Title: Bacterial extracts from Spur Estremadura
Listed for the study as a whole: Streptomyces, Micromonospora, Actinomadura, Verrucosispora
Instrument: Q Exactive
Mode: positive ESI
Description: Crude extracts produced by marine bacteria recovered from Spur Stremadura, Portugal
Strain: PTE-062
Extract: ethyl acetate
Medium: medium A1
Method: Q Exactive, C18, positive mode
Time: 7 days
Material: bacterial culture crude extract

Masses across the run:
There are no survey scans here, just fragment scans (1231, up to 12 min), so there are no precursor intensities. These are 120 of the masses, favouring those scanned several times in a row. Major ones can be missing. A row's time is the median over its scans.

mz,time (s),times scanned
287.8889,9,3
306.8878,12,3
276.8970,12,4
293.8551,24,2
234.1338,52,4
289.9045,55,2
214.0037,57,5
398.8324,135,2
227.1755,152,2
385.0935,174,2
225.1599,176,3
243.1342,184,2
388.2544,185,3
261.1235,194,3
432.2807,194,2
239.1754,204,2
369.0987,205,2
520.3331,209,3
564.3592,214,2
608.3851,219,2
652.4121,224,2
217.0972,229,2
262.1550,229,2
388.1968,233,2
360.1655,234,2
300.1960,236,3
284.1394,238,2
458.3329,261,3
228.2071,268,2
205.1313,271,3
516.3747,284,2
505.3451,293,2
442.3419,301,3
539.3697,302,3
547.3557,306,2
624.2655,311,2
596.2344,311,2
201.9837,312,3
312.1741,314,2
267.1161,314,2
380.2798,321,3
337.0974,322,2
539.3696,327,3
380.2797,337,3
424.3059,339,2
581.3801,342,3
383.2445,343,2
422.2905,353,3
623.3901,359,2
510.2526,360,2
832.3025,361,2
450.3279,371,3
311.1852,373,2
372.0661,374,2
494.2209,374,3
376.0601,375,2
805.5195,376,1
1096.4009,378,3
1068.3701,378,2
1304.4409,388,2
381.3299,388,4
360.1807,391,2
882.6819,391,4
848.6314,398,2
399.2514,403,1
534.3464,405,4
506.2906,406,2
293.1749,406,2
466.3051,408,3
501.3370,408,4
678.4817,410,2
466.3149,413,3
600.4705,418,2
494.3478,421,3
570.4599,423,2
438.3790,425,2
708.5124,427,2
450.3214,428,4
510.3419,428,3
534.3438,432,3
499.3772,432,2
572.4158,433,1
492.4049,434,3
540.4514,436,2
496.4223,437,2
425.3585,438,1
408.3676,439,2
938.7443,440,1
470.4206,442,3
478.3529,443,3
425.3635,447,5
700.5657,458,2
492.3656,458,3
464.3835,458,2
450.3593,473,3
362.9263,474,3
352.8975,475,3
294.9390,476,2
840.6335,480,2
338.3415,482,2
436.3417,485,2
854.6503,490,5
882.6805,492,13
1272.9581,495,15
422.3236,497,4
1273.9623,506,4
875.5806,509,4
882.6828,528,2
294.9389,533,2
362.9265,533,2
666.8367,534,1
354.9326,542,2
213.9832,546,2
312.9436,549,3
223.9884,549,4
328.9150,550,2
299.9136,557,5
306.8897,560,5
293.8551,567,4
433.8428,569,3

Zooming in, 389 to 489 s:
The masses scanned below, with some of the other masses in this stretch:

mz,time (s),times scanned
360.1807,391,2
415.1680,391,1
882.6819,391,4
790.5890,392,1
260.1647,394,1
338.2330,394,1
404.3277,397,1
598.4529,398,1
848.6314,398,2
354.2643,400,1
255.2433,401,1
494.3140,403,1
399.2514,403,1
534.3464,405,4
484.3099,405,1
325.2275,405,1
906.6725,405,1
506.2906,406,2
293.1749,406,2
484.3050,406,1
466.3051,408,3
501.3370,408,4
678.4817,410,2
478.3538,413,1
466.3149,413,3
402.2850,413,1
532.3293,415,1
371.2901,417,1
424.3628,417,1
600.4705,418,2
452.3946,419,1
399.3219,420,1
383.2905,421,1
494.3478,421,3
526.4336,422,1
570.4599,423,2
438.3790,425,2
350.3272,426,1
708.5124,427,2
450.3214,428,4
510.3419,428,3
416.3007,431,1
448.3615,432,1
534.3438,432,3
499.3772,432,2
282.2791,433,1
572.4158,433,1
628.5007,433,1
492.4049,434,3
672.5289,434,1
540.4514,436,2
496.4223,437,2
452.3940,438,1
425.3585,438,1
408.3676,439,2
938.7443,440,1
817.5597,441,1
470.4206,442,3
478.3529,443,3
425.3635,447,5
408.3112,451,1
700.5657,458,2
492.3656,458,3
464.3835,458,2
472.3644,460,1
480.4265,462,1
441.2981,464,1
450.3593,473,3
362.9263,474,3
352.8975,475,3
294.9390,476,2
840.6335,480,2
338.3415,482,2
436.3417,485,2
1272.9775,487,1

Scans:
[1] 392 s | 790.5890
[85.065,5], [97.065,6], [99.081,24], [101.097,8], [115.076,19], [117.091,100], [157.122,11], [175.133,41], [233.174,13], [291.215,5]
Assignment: Likely formula C39H80O14 ([M+NH4]+, ion C39H84NO14+). Likely class: Organooxygen compounds.
Peaks:
m/z 85.065 C5H9O+
m/z 97.065 C6H9O+
m/z 99.081 C6H11O+
m/z 101.097 C6H13O+
m/z 115.076 C6H11O2+
m/z 117.091 C6H13O2+
m/z 157.122 C9H17O2+
m/z 175.133 C9H19O3+
Ranked candidates for C39H80O14 [M+NH4]+:
CC(O)COC(C)COC(C)COC(C)COC(C)COC(C)COC(C)COC(C)COC(C)COC(C)COC(C)COC(C)COC(C)CO (0.28)
not listed (0.72)

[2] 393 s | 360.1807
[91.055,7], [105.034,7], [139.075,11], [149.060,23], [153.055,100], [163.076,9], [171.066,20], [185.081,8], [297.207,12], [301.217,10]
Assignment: Best ion formula, uncertain: C20H26NO5+.
Peaks:
m/z 91.055 C7H7+
m/z 105.034 C7H5O+
m/z 139.075 C8H11O2+
m/z 149.060 C9H9O2+
m/z 153.055 C8H9O3+
m/z 163.076 C10H11O2+ (loss of C10H15NO3)
m/z 171.066 C8H11O4+ (loss of C12H15NO)
m/z 185.081 C9H13O4+ (loss of C11H13NO)

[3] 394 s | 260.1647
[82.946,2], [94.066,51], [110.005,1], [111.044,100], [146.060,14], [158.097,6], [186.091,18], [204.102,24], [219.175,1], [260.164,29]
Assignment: Likely formula C16H21NO2 ([M+H]+, ion C16H22NO2+). Likely class: Benzene and substituted derivatives.
Peaks:
m/z 94.066 C6H8N+ (loss of C10H14O2)
m/z 111.044 C6H7O2+ (loss of C10H15N)
m/z 146.060 C9H8NO+ (loss of C7H14O)
m/z 158.097 C11H12N+ (loss of C5H10O2)
m/z 186.091 C12H12NO+ (loss of C4H10O)
m/z 204.102 C12H14NO2+ (loss of C4H8)
m/z 260.164 C16H22NO2+ (precursor)

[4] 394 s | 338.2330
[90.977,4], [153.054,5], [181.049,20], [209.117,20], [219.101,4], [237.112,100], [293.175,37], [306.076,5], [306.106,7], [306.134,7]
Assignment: Best ion formula, uncertain: C19H32NO4+.
Peaks:
m/z 153.054 C8H9O3+ (loss of C11H23NO)
m/z 181.049 C9H9O4+ (loss of C10H23N)
m/z 209.117 C12H17O3+ (loss of C7H15NO)
m/z 237.112 C13H17O4+ (loss of C6H15N)
m/z 293.175 C17H25O4+ (loss of C2H7N)

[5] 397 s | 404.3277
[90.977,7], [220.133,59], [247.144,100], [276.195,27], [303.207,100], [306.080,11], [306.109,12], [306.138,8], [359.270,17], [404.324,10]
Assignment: Neutral losses: C2H7N to 359.270. Formula candidates: C24H42N3O2+, score 0.83. Top candidate: [M+H]+ of C24H41N3O2. Under C24H42N3O2+: fragments: 359.270 C22H35N2O2+, 303.207 C18H27N2O2+, 276.195 C17H26NO2+, 247.144 C14H19N2O2+, 220.133 C13H18NO2+.

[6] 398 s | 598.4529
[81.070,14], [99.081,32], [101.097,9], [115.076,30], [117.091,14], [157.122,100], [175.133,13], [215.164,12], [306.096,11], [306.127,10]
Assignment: Likely formula C30H60O10 ([M+NH4]+, ion C30H64NO10+). Likely class: Organooxygen compounds.
Peaks:
m/z 81.070 C6H9+
m/z 99.081 C6H11O+
m/z 101.097 C6H13O+
m/z 115.076 C6H11O2+
m/z 117.091 C6H13O2+
m/z 157.122 C9H17O2+
m/z 175.133 C9H19O3+
m/z 215.164 C12H23O3+
Ranked candidates for C30H60O10 [M+NH4]+:
C=CCOCC(C)OCC(C)OCC(C)OCC(C)OCC(C)OCC(C)OCC(C)OCC(C)OCC(C)O (in silico) (0.16)
C=CCOC(C)COC(C)COC(C)COC(C)COC(C)COC(C)COC(C)COC(C)COC(C)CO (in silico) (0.04)
1,5,9,13,17,21,25,29,33,37-decaoxacyclotetracontane, C1COCCCOCCCOCCCOCCCOCCCOCCCOCCCOCCCOCCCOC1 (0.03)
not listed (0.77)

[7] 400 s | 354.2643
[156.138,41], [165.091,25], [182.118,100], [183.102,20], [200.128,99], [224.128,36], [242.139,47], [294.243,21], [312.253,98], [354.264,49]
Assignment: Composition C20H36NO4+; not identified further.
Peaks:
m/z 156.138 C9H18NO+ (loss of C11H18O3)
m/z 165.091 C10H13O2+ (loss of C10H23NO2)
m/z 182.118 C10H16NO2+ (loss of C10H20O2)
m/z 183.102 C10H15O3+ (loss of C10H21NO)
m/z 200.128 C10H18NO3+ (loss of C10H18O)
m/z 224.128 C12H18NO3+ (loss of C8H18O)
m/z 242.139 C12H20NO4+ (loss of C8H16)
m/z 294.243 C18H32NO2+ (loss of C2H4O2)
m/z 312.253 C18H34NO3+ (loss of C2H2O)
m/z 354.264 C20H36NO4+ (precursor)

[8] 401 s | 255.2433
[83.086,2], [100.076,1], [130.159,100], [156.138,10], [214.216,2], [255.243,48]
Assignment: Likely formula C15H30N2O ([M+H]+, ion C15H31N2O+). Likely class: Organic carbonic acids and derivatives.
Peaks:
m/z 130.159 C8H20N+ (loss of C7H11NO)
m/z 156.138 C9H18NO+ (loss of C6H13N)
m/z 255.243 C15H31N2O+ (precursor)
Ranked candidates for C15H30N2O [M+H]+:
1,1-dibutyl-3-cyclohexylurea, CCCCN(CCCC)C(=O)NC1CCCCC1 (0.32)
3-cyclohexyl-1,1-bis(2-methylpropyl)urea, CC(C)CN(CC(C)C)C(=O)NC1CCCCC1 (0.17)
not listed (0.51)

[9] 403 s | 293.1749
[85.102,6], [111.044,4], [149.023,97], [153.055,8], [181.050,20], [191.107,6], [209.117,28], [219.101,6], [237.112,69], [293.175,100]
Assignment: Likely formula C17H24O4 ([M+H]+, ion C17H25O4+).
Peaks:
m/z 85.102 C6H13+
m/z 111.044 C6H7O2+ (loss of C11H18O2)
m/z 149.023 C8H5O3+ (loss of C9H20O)
m/z 153.055 C8H9O3+ (loss of C9H16O)
m/z 181.050 C9H9O4+ (loss of C8H16)
m/z 191.107 C12H15O2+ (loss of C5H10O2)
m/z 209.117 C12H17O3+ (loss of C5H8O)
m/z 219.101 C13H15O3+ (loss of C4H10O)
m/z 237.112 C13H17O4+ (loss of C4H8)
m/z 293.175 C17H25O4+ (precursor)

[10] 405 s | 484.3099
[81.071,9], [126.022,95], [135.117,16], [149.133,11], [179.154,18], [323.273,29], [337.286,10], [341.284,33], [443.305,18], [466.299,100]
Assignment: Formula C26H45NO5S, ion [M+H]+. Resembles Taurolithocholic acid (CC(CCC(=O)NCCS(=O)(=O)O)C1CCC2C3CCC4CC(O)CCC4(C)C3CCC12C) but not peak for peak; possibly an isomer. Belongs to Steroids and steroid derivatives.
Peaks:
m/z 81.071 C6H9+
m/z 126.022 C2H8NO3S+
m/z 135.117 C10H15+
m/z 149.133 C11H17+
m/z 323.273 C24H35+
m/z 341.284 C24H37O+
m/z 466.299 C26H44NO4S+ (loss of H2O)

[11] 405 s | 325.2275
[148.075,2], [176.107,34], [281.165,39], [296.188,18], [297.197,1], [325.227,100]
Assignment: Composition C21H29N2O+; not identified further. Likely class: Benzene and substituted derivatives.
Peaks:
m/z 148.075 C9H10NO+ (loss of C12H19N)
m/z 176.107 C11H14NO+ (loss of C10H15N)
m/z 281.165 C18H21N2O+ (loss of C3H8)
m/z 296.188 C19H24N2O+•
m/z 325.227 C21H29N2O+ (precursor)

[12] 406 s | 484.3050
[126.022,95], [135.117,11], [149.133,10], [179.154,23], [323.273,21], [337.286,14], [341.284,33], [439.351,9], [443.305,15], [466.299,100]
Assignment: Fragments with one fitting formula: 149.133 C11H17+, 135.117 C10H15+.

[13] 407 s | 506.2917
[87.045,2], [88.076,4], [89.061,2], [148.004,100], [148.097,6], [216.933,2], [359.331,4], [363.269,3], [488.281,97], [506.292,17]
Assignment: Elutes with scan 10, and the two masses fit one molecule, C26H45NO5S, as [M+H]+ there and [M+Na]+ here. So this ion is probably C26H45NNaO5S+.
Peaks:
m/z 148.097 C6H14NO3+
m/z 488.281 C26H43NNaO4S+ (loss of H2O)
m/z 506.292 C26H45NNaO5S+ (precursor)
Ranked candidates for C26H45NO5S [M+Na]+:
CC(CCC(=O)NCCS(=O)(=O)O)C1CCC2C3C(O)CC4CCCCC4(C)C3CCC12C (0.08)
CC(CCC(=O)NCCS(=O)(=O)O)C1CCC2C3CCC4CC(O)CCC4(C)C3CC(C)C12 (0.04)
not listed (0.88)

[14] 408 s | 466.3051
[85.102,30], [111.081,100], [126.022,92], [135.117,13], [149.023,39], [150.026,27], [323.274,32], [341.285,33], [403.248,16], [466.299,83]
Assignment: Fragments with one fitting formula: 135.117 C10H15+, 111.081 C7H11O+, 85.102 C6H13+.

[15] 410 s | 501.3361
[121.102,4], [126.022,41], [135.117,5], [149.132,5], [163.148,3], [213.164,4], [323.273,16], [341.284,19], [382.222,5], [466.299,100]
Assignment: Appears at about the same time as scan 10, and the two masses fit one molecule, C26H45NO5S, as [M+H]+ there and [M+NH4]+ here. [M+NH4]+ of C26H45NO5S: Taurolithocholic acid, CC(CCC(=O)NCCS(=O)(=O)O)C1CCC2C3CCC4CC(O)CCC4(C)C3CCC12C, or an isomer much like it. Likely class: Steroids and steroid derivatives.
Peaks:
m/z 126.022 C2H8NO3S+
m/z 135.117 C10H15+
m/z 149.132 C11H17+
m/z 323.273 C24H35+
m/z 341.284 C24H37O+
m/z 466.299 C26H44NO4S+ (loss of H2O + NH3)
Ranked candidates for C26H45NO5S [M+NH4]+:
Taurolithocholic acid, CC(CCC(=O)NCCS(=O)(=O)O)C1CCC2C3CCC4CC(O)CCC4(C)C3CCC12C (0.42)
CC(CCC(=O)NCCS(=O)(=O)O)C1CCC2C3CCC4CC(O)CCC4(C)C3CC(C)C12 (0.03)
not listed (0.55)

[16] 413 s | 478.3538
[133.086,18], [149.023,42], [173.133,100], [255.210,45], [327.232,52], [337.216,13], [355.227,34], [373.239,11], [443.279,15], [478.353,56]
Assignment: Likely formula C28H44O5 ([M+NH4]+, ion C28H48NO5+). Likely class: Prenol lipids.
Peaks:
m/z 149.023 C8H5O3+
m/z 173.133 C13H17+
m/z 255.210 C19H27+
m/z 478.353 C28H48NO5+ (precursor)
Ranked candidates for C28H44O5 [M+NH4]+:
CCOCCOCCOCCOC(=O)C1(C)CCCC2(C)c3ccc(C(C)C)cc3CCC12 (in silico) (0.20)
not listed (0.80)

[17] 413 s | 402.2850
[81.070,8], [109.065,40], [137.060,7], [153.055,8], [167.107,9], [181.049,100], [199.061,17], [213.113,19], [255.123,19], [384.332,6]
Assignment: Likely formula C21H36O6 ([M+NH4]+, ion C21H40NO6+).
Peaks:
m/z 81.070 C6H9+
m/z 109.065 C7H9O+
m/z 137.060 C8H9O2+
m/z 153.055 C8H9O3+
m/z 167.107 C10H15O2+
m/z 181.049 C9H9O4+
m/z 199.061 C9H11O5+
m/z 213.113 C11H17O4+ (loss of C10H23NO2)
Ranked candidates for C21H36O6 [M+NH4]+:
tributyl cyclohexane-1,2,4-tricarboxylate, CCCCOC(=O)C1CCC(C(=O)OCCCC)C(C(=O)OCCCC)C1 (0.22)
tributyl cyclohexane-1,2,3-tricarboxylate, CCCCOC(=O)C1CCCC(C(=O)OCCCC)C1C(=O)OCCCC (0.13)
tributyl cyclohexane-1,3,5-tricarboxylate, CCCCOC(=O)C1CC(C(=O)OCCCC)CC(C(=O)OCCCC)C1 (0.11)
tris(2-methylpropyl) cyclohexane-1,2,3-tricarboxylate, CC(C)COC(=O)C1CCCC(C(=O)OCC(C)C)C1C(=O)OCC(C)C (0.09)
tris(2-methylpropyl) cyclohexane-1,3,5-tricarboxylate, CC(C)COC(=O)C1CC(C(=O)OCC(C)C)CC(C(=O)OCC(C)C)C1 (0.07)
not listed (0.38)

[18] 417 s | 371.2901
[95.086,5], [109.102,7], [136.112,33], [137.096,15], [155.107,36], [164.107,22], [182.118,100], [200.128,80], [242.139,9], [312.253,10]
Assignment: Likely formula C20H35NO4 ([M+NH4]+, ion C20H39N2O4+). Likely class: Fatty Acyls.
Peaks:
m/z 95.086 C7H11+
m/z 109.102 C8H13+
m/z 136.112 C9H14N+
m/z 137.096 C9H13O+
m/z 155.107 C9H15O2+
m/z 164.107 C10H14NO+
m/z 182.118 C10H16NO2+ (loss of C10H23NO2)
m/z 200.128 C10H18NO3+ (loss of C10H21NO)
m/z 242.139 C12H20NO4+ (loss of C8H19N)
m/z 312.253 C18H34NO3+ (loss of C2H5NO)

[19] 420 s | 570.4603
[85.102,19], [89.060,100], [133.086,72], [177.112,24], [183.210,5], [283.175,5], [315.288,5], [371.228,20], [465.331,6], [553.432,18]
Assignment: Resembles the [M+NH4]+ spectrum of Polidocanol (CCCCCCCCCCCCOCCOCCOCCOCCOCCOCCOCCOCCOCCO, m/z 600.4681); the precursor differs by -CH2O. Ion C29H64NO9+, neutral C29H60O9. The formula is firmer than the structure.
Peaks:
m/z 85.102 C6H13+
m/z 89.060 C4H9O2+
m/z 133.086 C6H13O3+
m/z 177.112 C8H17O4+
m/z 183.210 C13H27+
m/z 283.175 C12H27O7+
m/z 371.228 C16H35O9+ (loss of C13H29N)
m/z 553.432 C29H61O9+ (loss of NH3)

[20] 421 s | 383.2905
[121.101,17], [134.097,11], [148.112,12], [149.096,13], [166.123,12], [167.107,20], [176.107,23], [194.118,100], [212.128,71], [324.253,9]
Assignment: Likely formula C21H35NO4 ([M+NH4]+, ion C21H39N2O4+).
Peaks:
m/z 121.101 C9H13+
m/z 134.097 C9H12N+
m/z 148.112 C10H14N+
m/z 149.096 C10H13O+
m/z 166.123 C10H16NO+
m/z 167.107 C10H15O2+
m/z 176.107 C11H14NO+
m/z 194.118 C11H16NO2+ (loss of C10H23NO2)
m/z 212.128 C11H18NO3+ (loss of C10H21NO)
m/z 324.253 C19H34NO3+ (loss of C2H5NO)

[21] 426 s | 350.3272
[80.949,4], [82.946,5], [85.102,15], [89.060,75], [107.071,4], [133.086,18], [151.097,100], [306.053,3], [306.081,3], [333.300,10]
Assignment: Likely formula C19H40O4 ([M+NH4]+, ion C19H44NO4+). Likely class: Organooxygen compounds.
Peaks:
m/z 85.102 C6H13+
m/z 107.071 C4H11O3+
m/z 151.097 C6H15O4+ (loss of C13H29N)
m/z 333.300 C19H41O4+ (loss of NH3)
Ranked candidates for C19H40O4 [M+NH4]+:
2-[2-(2-tridecoxyethoxy)ethoxy]ethanol, CCCCCCCCCCCCCOCCOCCOCCO (0.50)
2-[2-(2-tridecan-2-yloxyethoxy)ethoxy]ethanol, CCCCCCCCCCCC(C)OCCOCCOCCO (0.09)
not listed (0.41)

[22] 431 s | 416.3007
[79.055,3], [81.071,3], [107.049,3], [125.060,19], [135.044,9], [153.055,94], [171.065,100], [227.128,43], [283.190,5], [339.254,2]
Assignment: Composition C22H42NO6+; not identified further. Likely class: Carboxylic acids and derivatives.
Peaks:
m/z 125.060 C7H9O2+
m/z 135.044 C8H7O2+
m/z 153.055 C8H9O3+
m/z 171.065 C8H11O4+
m/z 227.128 C12H19O4+ (loss of C10H23NO2)
m/z 283.190 C16H27O4+ (loss of C6H15NO2)

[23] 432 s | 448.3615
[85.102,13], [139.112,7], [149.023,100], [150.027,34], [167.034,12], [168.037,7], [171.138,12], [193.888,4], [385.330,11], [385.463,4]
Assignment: Fragments with one fitting formula: 171.138 C10H19O2+, 139.112 C9H15O+, 85.102 C6H13+.

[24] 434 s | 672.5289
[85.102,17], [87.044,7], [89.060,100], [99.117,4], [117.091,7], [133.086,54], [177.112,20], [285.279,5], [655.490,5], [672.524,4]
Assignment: Likely formula C34H70O11 ([M+NH4]+, ion C34H74NO11+). Likely class: Organooxygen compounds.
Peaks:
m/z 85.102 C6H13+
m/z 87.044 C4H7O2+
m/z 89.060 C4H9O2+
m/z 99.117 C7H15+
m/z 117.091 C6H13O2+
m/z 133.086 C6H13O3+
m/z 177.112 C8H17O4+
m/z 285.279 C18H37O2+
m/z 672.524 C34H74NO11+ (precursor)
Ranked candidates for C34H70O11 [M+NH4]+:
CCCCCCCCCCCCCCOCCOCCOCCOCCOCCOCCOCCOCCOCCOCCO (0.50)
not listed (0.50)

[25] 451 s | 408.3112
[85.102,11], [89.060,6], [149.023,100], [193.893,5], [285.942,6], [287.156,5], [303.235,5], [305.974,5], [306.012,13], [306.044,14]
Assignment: Likely formula C24H38O4 ([M+NH4]+, ion C24H42NO4+). Likely class: Benzene and substituted derivatives.
Peaks:
m/z 85.102 C6H13+
m/z 149.023 C8H5O3+
Ranked candidates for C24H38O4 [M+NH4]+:
Dioctyl Phthalate, CCCCCCCCOC(=O)c1ccccc1C(=O)OCCCCCCCC (0.08)
Diisooctyl phthalate, CC(C)CCCCCOC(=O)c1ccccc1C(=O)OCCCCCC(C)C (0.03)
not listed (0.89)

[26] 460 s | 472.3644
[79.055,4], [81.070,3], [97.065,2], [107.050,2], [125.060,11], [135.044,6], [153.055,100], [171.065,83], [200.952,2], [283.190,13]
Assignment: Likely formula C26H46O6 ([M+NH4]+, ion C26H50NO6+).
Peaks:
m/z 79.055 C6H7+
m/z 125.060 C7H9O2+
m/z 135.044 C8H7O2+
m/z 153.055 C8H9O3+
m/z 171.065 C8H11O4+
m/z 283.190 C16H27O4+ (loss of C10H23NO2)

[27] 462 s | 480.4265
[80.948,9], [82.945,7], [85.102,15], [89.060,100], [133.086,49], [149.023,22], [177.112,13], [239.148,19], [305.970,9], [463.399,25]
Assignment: Likely formula C26H54O6 ([M+NH4]+, ion C26H58NO6+). Likely class: Organooxygen compounds.
Peaks:
m/z 85.102 C6H13+
m/z 239.148 C10H23O6+
m/z 463.399 C26H55O6+ (loss of NH3)
Ranked candidates for C26H54O6 [M+NH4]+:
2-[2-[2-[2-(2-hexadecoxyethoxy)ethoxy]ethoxy]ethoxy]ethanol, CCCCCCCCCCCCCCCCOCCOCCOCCOCCOCCO (0.43)
not listed (0.57)

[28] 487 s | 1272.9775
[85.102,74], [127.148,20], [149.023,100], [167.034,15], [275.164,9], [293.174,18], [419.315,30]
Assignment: Fragments with one fitting formula: 127.148 C9H19+, 85.102 C6H13+.

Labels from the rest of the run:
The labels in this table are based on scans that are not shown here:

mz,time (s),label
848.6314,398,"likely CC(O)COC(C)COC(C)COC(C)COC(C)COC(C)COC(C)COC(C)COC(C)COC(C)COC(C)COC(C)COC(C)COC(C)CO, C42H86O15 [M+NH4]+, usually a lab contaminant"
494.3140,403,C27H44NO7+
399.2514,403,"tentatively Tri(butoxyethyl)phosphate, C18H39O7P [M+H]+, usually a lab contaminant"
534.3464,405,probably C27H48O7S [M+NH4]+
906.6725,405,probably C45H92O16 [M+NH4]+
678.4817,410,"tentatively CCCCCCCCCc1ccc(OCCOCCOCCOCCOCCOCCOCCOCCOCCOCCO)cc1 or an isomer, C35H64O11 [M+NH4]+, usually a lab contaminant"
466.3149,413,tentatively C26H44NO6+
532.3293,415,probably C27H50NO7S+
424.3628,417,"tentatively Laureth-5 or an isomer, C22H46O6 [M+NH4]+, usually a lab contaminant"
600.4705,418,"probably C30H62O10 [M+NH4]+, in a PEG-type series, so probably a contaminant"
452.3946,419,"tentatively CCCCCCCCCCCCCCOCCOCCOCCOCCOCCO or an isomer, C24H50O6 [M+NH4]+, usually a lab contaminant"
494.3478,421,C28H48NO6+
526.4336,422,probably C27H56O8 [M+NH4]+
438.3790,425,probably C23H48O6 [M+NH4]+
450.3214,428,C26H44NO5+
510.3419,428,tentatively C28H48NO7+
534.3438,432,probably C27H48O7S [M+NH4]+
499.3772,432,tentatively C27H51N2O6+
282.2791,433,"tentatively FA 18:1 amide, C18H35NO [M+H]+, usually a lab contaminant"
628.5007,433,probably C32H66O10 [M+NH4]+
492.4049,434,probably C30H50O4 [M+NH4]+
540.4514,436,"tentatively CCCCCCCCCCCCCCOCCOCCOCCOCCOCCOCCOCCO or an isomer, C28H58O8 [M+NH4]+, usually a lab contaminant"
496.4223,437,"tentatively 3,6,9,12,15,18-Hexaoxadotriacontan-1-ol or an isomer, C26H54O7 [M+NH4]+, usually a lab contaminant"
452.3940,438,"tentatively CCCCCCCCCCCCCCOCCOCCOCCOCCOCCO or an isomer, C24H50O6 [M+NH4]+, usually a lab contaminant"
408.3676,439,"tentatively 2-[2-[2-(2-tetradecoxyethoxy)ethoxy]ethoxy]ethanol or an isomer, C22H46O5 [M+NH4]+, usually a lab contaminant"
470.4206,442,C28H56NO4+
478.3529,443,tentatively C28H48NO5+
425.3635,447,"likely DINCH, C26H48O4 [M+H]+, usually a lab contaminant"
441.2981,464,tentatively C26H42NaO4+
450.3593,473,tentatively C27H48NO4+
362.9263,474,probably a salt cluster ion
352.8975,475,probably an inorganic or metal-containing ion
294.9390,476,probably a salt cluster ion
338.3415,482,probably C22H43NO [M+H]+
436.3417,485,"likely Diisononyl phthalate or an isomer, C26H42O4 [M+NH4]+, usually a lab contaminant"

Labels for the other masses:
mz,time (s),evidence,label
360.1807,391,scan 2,tentatively C20H26NO5+
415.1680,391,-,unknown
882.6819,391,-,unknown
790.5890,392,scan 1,probably C39H80O14 [M+NH4]+
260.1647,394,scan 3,probably C16H21NO2 [M+H]+
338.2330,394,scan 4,tentatively C19H32NO4+
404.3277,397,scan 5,unknown
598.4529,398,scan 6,probably C30H60O10 [M+NH4]+
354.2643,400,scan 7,C20H36NO4+
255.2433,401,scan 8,probably C15H30N2O [M+H]+
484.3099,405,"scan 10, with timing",probably [M+H]+ of the molecule that gives 501.3370 (Taurolithocholic acid or an isomer)
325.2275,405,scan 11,C21H29N2O+
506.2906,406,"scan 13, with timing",probably [M+Na]+ of the molecule that gives 501.3370 (Taurolithocholic acid or an isomer)
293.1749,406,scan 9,probably C17H24O4 [M+H]+
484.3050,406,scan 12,unknown
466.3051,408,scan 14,unknown
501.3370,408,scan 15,"Taurolithocholic acid or an isomer, C26H45NO5S [M+NH4]+"
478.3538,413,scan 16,probably C28H44O5 [M+NH4]+
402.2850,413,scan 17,probably C21H36O6 [M+NH4]+
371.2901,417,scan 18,probably C20H35NO4 [M+NH4]+
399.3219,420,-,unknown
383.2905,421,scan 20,probably C21H35NO4 [M+NH4]+
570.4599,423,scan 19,probably C29H60O9 [M+NH4]+
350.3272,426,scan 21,probably C19H40O4 [M+NH4]+
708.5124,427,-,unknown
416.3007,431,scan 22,C22H42NO6+
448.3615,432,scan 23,unknown
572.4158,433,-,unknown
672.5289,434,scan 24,probably C34H70O11 [M+NH4]+
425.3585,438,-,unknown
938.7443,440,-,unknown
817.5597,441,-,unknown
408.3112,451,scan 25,probably C24H38O4 [M+NH4]+
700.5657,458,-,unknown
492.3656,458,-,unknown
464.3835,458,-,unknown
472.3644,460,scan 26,probably C26H46O6 [M+NH4]+
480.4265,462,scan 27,"probably C26H54O6 [M+NH4]+, in a PEG-type series, so probably a contaminant"
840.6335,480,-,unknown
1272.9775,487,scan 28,unknown

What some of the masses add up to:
- At 408 s, 3 masses probably come from one molecule, Taurolithocholic acid or an isomer (C26H45NO5S): 501.3370 [M+NH4]+, 484.3099 [M+H]+ and 506.2906 [M+Na]+.